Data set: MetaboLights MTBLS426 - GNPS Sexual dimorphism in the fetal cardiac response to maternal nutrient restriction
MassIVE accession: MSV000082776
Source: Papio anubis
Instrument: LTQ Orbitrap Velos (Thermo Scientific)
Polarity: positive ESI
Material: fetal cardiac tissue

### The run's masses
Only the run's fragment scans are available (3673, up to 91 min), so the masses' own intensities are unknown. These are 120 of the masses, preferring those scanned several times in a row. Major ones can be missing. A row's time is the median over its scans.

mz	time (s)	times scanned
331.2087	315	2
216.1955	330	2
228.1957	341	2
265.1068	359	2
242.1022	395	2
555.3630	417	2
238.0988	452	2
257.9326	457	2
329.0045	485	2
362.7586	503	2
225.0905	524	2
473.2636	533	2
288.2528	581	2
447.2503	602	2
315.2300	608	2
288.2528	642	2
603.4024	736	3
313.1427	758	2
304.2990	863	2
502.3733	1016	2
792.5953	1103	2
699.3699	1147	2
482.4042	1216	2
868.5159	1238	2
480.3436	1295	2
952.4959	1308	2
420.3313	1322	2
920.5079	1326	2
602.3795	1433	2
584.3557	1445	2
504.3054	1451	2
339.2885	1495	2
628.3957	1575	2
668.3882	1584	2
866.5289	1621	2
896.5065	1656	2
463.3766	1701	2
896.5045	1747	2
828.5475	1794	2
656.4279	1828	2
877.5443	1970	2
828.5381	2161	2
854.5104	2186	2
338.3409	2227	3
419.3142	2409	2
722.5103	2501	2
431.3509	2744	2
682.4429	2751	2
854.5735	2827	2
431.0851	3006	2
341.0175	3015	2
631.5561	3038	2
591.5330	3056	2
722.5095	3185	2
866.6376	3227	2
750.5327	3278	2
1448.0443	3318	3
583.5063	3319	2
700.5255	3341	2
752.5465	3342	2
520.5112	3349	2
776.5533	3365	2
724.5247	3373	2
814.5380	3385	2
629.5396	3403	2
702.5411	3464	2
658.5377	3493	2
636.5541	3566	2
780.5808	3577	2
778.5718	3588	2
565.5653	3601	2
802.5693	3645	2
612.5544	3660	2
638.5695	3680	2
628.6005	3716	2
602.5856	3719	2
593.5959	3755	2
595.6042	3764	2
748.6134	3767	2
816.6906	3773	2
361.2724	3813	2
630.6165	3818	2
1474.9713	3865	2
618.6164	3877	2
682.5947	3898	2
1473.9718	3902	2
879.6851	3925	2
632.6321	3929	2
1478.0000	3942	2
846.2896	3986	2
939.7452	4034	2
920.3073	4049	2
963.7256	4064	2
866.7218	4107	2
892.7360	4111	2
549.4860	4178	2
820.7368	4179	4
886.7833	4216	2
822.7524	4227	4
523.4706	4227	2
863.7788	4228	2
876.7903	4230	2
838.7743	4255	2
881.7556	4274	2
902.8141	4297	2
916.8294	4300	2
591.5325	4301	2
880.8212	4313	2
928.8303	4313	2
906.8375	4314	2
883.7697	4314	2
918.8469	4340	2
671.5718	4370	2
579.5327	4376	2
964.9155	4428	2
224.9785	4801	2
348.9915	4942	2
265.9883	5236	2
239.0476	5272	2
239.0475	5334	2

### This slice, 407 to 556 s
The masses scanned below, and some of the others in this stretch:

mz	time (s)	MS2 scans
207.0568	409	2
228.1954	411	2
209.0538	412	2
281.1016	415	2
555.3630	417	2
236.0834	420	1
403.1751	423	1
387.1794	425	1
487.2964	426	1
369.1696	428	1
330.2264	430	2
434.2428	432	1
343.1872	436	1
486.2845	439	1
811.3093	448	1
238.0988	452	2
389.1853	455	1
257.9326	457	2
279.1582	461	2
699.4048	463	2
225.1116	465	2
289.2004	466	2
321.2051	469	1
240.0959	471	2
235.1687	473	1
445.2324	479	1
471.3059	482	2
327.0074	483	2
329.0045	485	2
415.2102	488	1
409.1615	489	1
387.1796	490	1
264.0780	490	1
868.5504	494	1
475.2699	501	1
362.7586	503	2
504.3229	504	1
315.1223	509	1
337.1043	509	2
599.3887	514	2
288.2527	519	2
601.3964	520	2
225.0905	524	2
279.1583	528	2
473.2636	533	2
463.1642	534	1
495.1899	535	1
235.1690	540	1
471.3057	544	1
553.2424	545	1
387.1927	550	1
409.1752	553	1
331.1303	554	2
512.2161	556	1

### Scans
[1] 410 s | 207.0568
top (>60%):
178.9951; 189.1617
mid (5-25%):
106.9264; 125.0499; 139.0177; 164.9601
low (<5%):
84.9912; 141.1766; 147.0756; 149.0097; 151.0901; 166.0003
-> Composition C12H12ClO+; not identified further. A better scan would help confirm this. Much of the strong signal is not assigned to this ion.

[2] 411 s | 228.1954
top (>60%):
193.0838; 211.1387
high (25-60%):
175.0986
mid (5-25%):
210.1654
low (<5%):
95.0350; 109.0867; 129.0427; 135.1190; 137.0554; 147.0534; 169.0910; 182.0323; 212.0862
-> Composition C13H26NO2+; not identified further. A better scan would help confirm this. Much of the strong signal is not assigned to this ion.

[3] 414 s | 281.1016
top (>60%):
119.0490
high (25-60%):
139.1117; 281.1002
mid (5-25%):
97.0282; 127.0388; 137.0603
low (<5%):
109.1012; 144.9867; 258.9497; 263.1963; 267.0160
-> Composition C14H17O6+; not identified further. Confidence 0.95.
Peak assignments: 97.0282 C5H5O2+ | 109.1012 C8H13+ | 119.0490 C8H7O+ | 127.0388 C6H7O3+ | 137.0603 C8H9O2+ | 281.1002 C14H17O6+ (precursor)

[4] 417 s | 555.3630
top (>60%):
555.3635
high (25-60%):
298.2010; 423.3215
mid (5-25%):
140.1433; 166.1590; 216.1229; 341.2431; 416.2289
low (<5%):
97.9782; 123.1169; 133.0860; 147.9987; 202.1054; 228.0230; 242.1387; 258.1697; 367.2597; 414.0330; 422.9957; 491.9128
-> Mass differences fit C5H8O4 to 423.3215. Ranked ion formulas (unconfirmed): C29H51N2O8+ 0.57. If C29H51N2O8+: assigned ions: 423.3215 C24H43N2O4+, 416.2289 C20H34NO8+, 341.2431 C18H33N2O4+, 298.2010 C16H28NO4+, 216.1229 C10H18NO4+, 166.1590 C11H20N+, 140.1433 C9H18N+, 123.1169 C9H15+. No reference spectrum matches.

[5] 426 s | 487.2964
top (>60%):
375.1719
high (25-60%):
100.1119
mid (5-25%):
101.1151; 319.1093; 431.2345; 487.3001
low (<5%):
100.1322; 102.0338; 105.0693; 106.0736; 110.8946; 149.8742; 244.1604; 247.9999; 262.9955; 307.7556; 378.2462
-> Low-mass fragments fit 100.1119 C6H14N+. Ranked ion formulas (unconfirmed): C28H43N2O3S+ 0.12. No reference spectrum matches.

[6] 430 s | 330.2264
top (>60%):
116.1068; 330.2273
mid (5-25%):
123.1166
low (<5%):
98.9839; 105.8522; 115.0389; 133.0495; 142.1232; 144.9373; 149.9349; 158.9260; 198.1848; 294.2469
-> Ion C17H32NO5+, likely [M+H]+ of C17H31NO5; structure open. Confidence 0.95. Class: Fatty Acyls.
Possible structures for C17H31NO5 [M+H]+ (probability): COCCN1C(C)(C)CC(OC(=O)CCCC(=O)O)CC1(C)C (in silico), p=9% | COCCN1C(C)(C)CC(OC(=O)CCC(=O)OC)CC1(C)C (in silico), p=6% | other, p=85%
Peak assignments: 116.1068 C6H14NO+ | 123.1166 C9H15+ | 142.1232 C8H16NO+ | 198.1848 C12H24NO+ | 330.2273 C17H32NO5+ (precursor)

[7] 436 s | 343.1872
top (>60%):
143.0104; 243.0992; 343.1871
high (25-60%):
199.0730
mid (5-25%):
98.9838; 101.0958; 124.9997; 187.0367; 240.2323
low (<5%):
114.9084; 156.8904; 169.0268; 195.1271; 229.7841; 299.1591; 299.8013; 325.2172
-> [M+H]+ of C14H31O7P; best candidate, uncertain: bis(2-butoxyethyl) 2-hydroxyethyl phosphate, CCCCOCCOP(=O)(OCCO)OCCOCCCC. Confidence 0.61.
Possible structures for C14H31O7P [M+H]+ (probability): bis(2-butoxyethyl) 2-hydroxyethyl phosphate, CCCCOCCOP(=O)(OCCO)OCCOCCCC, p=61% | CCCCOCCOCCOP(=O)(O)OCCOCCCC (in silico), p=5% | other, p=34%
Peak assignments: 98.9838 H4O4P+ | 101.0958 C6H13O+ | 124.9997 C2H6O4P+ | 143.0104 C2H8O5P+ | 169.0268 C4H10O5P+ | 187.0367 C4H12O6P+ | 199.0730 C6H16O5P+ | 243.0992 C8H20O6P+ | 343.1871 C14H32O7P+ (precursor)

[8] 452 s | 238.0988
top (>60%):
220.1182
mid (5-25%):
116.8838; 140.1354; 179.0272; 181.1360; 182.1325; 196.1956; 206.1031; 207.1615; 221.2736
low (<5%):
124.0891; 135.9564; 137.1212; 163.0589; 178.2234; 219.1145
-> Composition C13H17ClNO+; not identified further. A better scan would help confirm this. Much of the strong signal is not assigned to this ion.

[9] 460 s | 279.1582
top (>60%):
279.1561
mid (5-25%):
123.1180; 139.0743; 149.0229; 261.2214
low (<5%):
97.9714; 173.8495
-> Ion C16H23O4+, likely [M+H]+ of C16H22O4; structure open. A better scan would help confirm this. Confidence 0.92.
Possible structures for C16H22O4 [M+H]+ (probability): Dibutyl phthalate, CCCCOC(=O)c1ccccc1C(=O)OCCCC, p=45% | Diisobutyl phthalate, CC(C)COC(=O)c1ccccc1C(=O)OCC(C)C, p=5% | other, p=50%
Peak assignments: 139.0743 C8H11O2+ | 149.0229 C8H5O3+ | 279.1561 C16H23O4+ (precursor)

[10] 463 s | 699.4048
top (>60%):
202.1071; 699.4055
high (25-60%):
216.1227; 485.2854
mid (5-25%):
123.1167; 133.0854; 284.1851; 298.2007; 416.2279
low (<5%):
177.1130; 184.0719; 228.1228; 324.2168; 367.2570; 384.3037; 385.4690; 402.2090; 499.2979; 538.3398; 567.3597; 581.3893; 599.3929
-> Low-mass fragments fit 123.1167 C9H15+. Ranked ion formulas (unconfirmed): C35H59N2O12+ 0.11. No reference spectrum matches.

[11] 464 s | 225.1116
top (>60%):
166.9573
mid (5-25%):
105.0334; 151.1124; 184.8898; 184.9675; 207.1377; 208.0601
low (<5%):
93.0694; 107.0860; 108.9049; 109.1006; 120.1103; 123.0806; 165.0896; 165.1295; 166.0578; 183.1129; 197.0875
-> Best ion formula, uncertain: C12H17O4+. This spectrum alone may not be enough to confirm it.

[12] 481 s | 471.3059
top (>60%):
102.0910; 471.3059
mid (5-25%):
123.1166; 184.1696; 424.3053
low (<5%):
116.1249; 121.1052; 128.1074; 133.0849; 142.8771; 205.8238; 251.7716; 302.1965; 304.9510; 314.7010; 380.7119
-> Ion C24H43N2O7+, likely [M+H]+ of C24H42N2O7; structure open. Confidence 0.78.
Peak assignments: 102.0910 C5H12NO+ | 123.1166 C9H15+ | 184.1696 C11H22NO+ | 302.1965 C15H28NO5+ | 471.3059 C24H43N2O7+ (precursor)

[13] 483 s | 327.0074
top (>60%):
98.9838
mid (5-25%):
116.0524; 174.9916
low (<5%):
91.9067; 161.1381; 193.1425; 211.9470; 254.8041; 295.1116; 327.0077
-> Best ion formula, uncertain: C9H19Cl3O4P+. Confidence 0.70.

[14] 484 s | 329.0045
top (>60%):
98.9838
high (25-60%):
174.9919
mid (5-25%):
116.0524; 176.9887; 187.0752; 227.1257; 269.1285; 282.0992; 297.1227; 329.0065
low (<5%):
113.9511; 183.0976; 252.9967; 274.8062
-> Best ion formula, uncertain: C9H19Cl3O4P+. The selected precursor is its M+2 isotope peak. Confidence 0.57.

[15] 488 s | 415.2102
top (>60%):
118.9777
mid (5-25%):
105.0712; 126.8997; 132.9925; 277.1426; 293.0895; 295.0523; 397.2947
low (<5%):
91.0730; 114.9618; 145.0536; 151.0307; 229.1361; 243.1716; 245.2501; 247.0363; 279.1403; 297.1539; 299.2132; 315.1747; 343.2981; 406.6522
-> Best ion formula, uncertain: C24H31O6+. This ion alone may not settle the call. Much of the strong signal is not assigned to this ion.

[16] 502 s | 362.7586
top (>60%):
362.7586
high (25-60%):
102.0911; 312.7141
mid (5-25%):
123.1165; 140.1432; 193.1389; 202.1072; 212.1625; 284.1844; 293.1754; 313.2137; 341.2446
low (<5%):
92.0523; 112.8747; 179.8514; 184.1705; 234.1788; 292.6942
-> Low-mass fragments fit 140.1432 C9H18N+, 123.1165 C9H15+. No confident formula. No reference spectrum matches.

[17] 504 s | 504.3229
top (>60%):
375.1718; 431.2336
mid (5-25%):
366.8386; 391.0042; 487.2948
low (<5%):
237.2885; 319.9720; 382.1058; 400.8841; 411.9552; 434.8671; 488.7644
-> Best ion formula, uncertain: C29H47NO4P+. Confidence 0.59.
Possible structures for C29H43O4P [M+NH4]+ (probability): CC(C)(C)c1cc2c(c(C(C)(C)C)c1)OP(=O)(O)Oc1c(cc(C(C)(C)C)cc1C(C)(C)C)C2, p=29% | other, p=71%
Peak assignments: 375.1718 C21H28O4P+ | 431.2336 C25H36O4P+ loss of C4H11N | 487.2948 C29H44O4P+ loss of NH3

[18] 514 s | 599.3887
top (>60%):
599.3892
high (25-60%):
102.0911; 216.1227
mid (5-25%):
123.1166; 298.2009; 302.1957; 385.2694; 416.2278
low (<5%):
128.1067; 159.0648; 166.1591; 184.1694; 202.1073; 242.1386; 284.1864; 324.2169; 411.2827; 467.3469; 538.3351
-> Low-mass fragments fit 123.1166 C9H15+. Ranked ion formulas (unconfirmed): C31H55N2O9+ 0.44. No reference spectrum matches.

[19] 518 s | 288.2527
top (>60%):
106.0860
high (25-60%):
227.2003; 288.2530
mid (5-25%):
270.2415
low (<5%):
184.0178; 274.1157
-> [M+H]+ of C16H33NO3; probably Lauryl diethanolamide, CCCCCCCCCCCC(=O)N(CCO)CCO or a near isomer. Confidence 0.83.
Possible structures for C16H33NO3 [M+H]+ (probability): Lauryl diethanolamide, CCCCCCCCCCCC(=O)N(CCO)CCO, p=43% | other, p=57%
Peak assignments: 106.0860 C4H12NO2+ | 227.2003 C14H27O2+ loss of C2H7NO | 270.2415 C16H32NO2+ loss of H2O | 288.2530 C16H34NO3+ (precursor)

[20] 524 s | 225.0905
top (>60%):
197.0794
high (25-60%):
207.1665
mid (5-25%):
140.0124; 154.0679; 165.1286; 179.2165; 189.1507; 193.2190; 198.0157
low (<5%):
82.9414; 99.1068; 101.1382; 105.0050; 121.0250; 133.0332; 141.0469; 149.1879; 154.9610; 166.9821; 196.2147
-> Composition C15H13O2+; not identified further. A better scan would help confirm this. Much of the strong signal is not assigned to this ion.

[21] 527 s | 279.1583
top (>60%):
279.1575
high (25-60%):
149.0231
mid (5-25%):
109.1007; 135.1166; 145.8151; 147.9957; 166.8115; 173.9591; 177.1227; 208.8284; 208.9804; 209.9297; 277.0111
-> Ion C16H23O4+, likely [M+H]+ of C16H22O4; structure open.

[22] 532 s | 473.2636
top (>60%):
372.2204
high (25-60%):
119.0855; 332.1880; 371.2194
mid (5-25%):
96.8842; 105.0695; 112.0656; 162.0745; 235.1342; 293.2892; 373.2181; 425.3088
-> Low-mass fragments fit 119.0855 C9H11+, 105.0695 C8H9+. No confident formula. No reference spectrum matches.

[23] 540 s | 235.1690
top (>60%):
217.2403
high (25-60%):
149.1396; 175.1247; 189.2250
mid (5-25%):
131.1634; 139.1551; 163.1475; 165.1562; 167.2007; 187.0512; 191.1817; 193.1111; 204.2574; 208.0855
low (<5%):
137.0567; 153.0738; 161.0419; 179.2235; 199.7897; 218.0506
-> Low-mass fragments fit 163.1475 C12H19+. No confident formula. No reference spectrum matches.

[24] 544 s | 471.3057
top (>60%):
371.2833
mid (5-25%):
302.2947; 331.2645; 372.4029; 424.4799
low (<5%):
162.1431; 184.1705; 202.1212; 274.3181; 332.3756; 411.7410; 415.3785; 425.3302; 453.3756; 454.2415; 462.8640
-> Best ion formula, uncertain: C24H43N2O7+. A better scan would help confirm this. Much of the strong signal is not assigned to this ion.

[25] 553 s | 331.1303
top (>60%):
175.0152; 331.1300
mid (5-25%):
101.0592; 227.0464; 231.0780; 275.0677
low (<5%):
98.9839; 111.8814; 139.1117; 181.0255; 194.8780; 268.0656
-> Best ion formula, uncertain: C15H24O6P+. Confidence 0.50.
Possible structures for C15H23O6P [M+H]+ (probability): CCCCOP(=O)(OCC1(CO)COC1)Oc1ccccc1 (in silico), p=15% | other, p=85%
Peak assignments: 98.9839 H4O4P+ | 101.0592 C5H9O2+ | 175.0152 C6H8O4P+ | 227.0464 C10H12O4P+ | 231.0780 C10H16O4P+ | 275.0677 C11H16O6P+ loss of C4H8 | 331.1300 C15H24O6P+ (precursor)

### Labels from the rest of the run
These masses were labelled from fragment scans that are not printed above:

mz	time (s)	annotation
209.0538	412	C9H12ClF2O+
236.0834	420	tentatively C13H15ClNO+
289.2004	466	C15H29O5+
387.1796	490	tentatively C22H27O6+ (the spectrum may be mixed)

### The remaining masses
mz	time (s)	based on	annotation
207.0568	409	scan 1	probably C12H12ClO+ (the spectrum may be mixed)
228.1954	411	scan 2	probably C13H26NO2+ (the spectrum may be mixed)
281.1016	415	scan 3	C14H17O6+
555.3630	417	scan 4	unassigned
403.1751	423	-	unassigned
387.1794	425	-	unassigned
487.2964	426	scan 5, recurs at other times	unassigned (perhaps background, or a peak's tail)
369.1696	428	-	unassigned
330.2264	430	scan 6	probably C17H31NO5 [M+H]+
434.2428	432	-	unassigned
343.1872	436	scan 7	tentatively bis(2-butoxyethyl) 2-hydroxyethyl phosphate, C14H31O7P [M+H]+, usually a lab contaminant
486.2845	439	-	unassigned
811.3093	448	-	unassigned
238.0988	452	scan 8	probably C13H17ClNO+ (the spectrum may be mixed)
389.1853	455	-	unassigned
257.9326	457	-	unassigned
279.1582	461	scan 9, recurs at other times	probably C16H22O4 [M+H]+ (perhaps background, or a peak's tail)
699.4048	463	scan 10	unassigned
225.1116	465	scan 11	tentatively C12H17O4+
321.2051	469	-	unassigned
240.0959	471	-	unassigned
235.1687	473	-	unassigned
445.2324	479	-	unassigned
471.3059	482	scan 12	probably C24H42N2O7 [M+H]+
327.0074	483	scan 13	tentatively C9H19Cl3O4P+
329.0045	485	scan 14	perhaps an isotope peak of C9H19Cl3O4P+
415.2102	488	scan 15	tentatively C24H31O6+ (the spectrum may be mixed)
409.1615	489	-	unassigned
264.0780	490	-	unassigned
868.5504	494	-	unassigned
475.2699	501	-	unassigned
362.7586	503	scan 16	unassigned
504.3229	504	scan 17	tentatively C29H47NO4P+
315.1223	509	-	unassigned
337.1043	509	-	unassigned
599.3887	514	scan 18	unassigned
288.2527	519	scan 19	likely Lauryl diethanolamide or an isomer, C16H33NO3 [M+H]+, usually a lab contaminant
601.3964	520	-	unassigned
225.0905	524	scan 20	probably C15H13O2+ (the spectrum may be mixed)
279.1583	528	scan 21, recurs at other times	probably C16H22O4 [M+H]+ (perhaps background, or a peak's tail)
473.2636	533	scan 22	unassigned
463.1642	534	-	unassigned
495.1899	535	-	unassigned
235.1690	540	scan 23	unassigned
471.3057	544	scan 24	tentatively C24H43N2O7+ (the spectrum may be mixed)
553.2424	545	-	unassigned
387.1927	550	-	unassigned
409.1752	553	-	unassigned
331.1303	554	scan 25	tentatively C15H24O6P+
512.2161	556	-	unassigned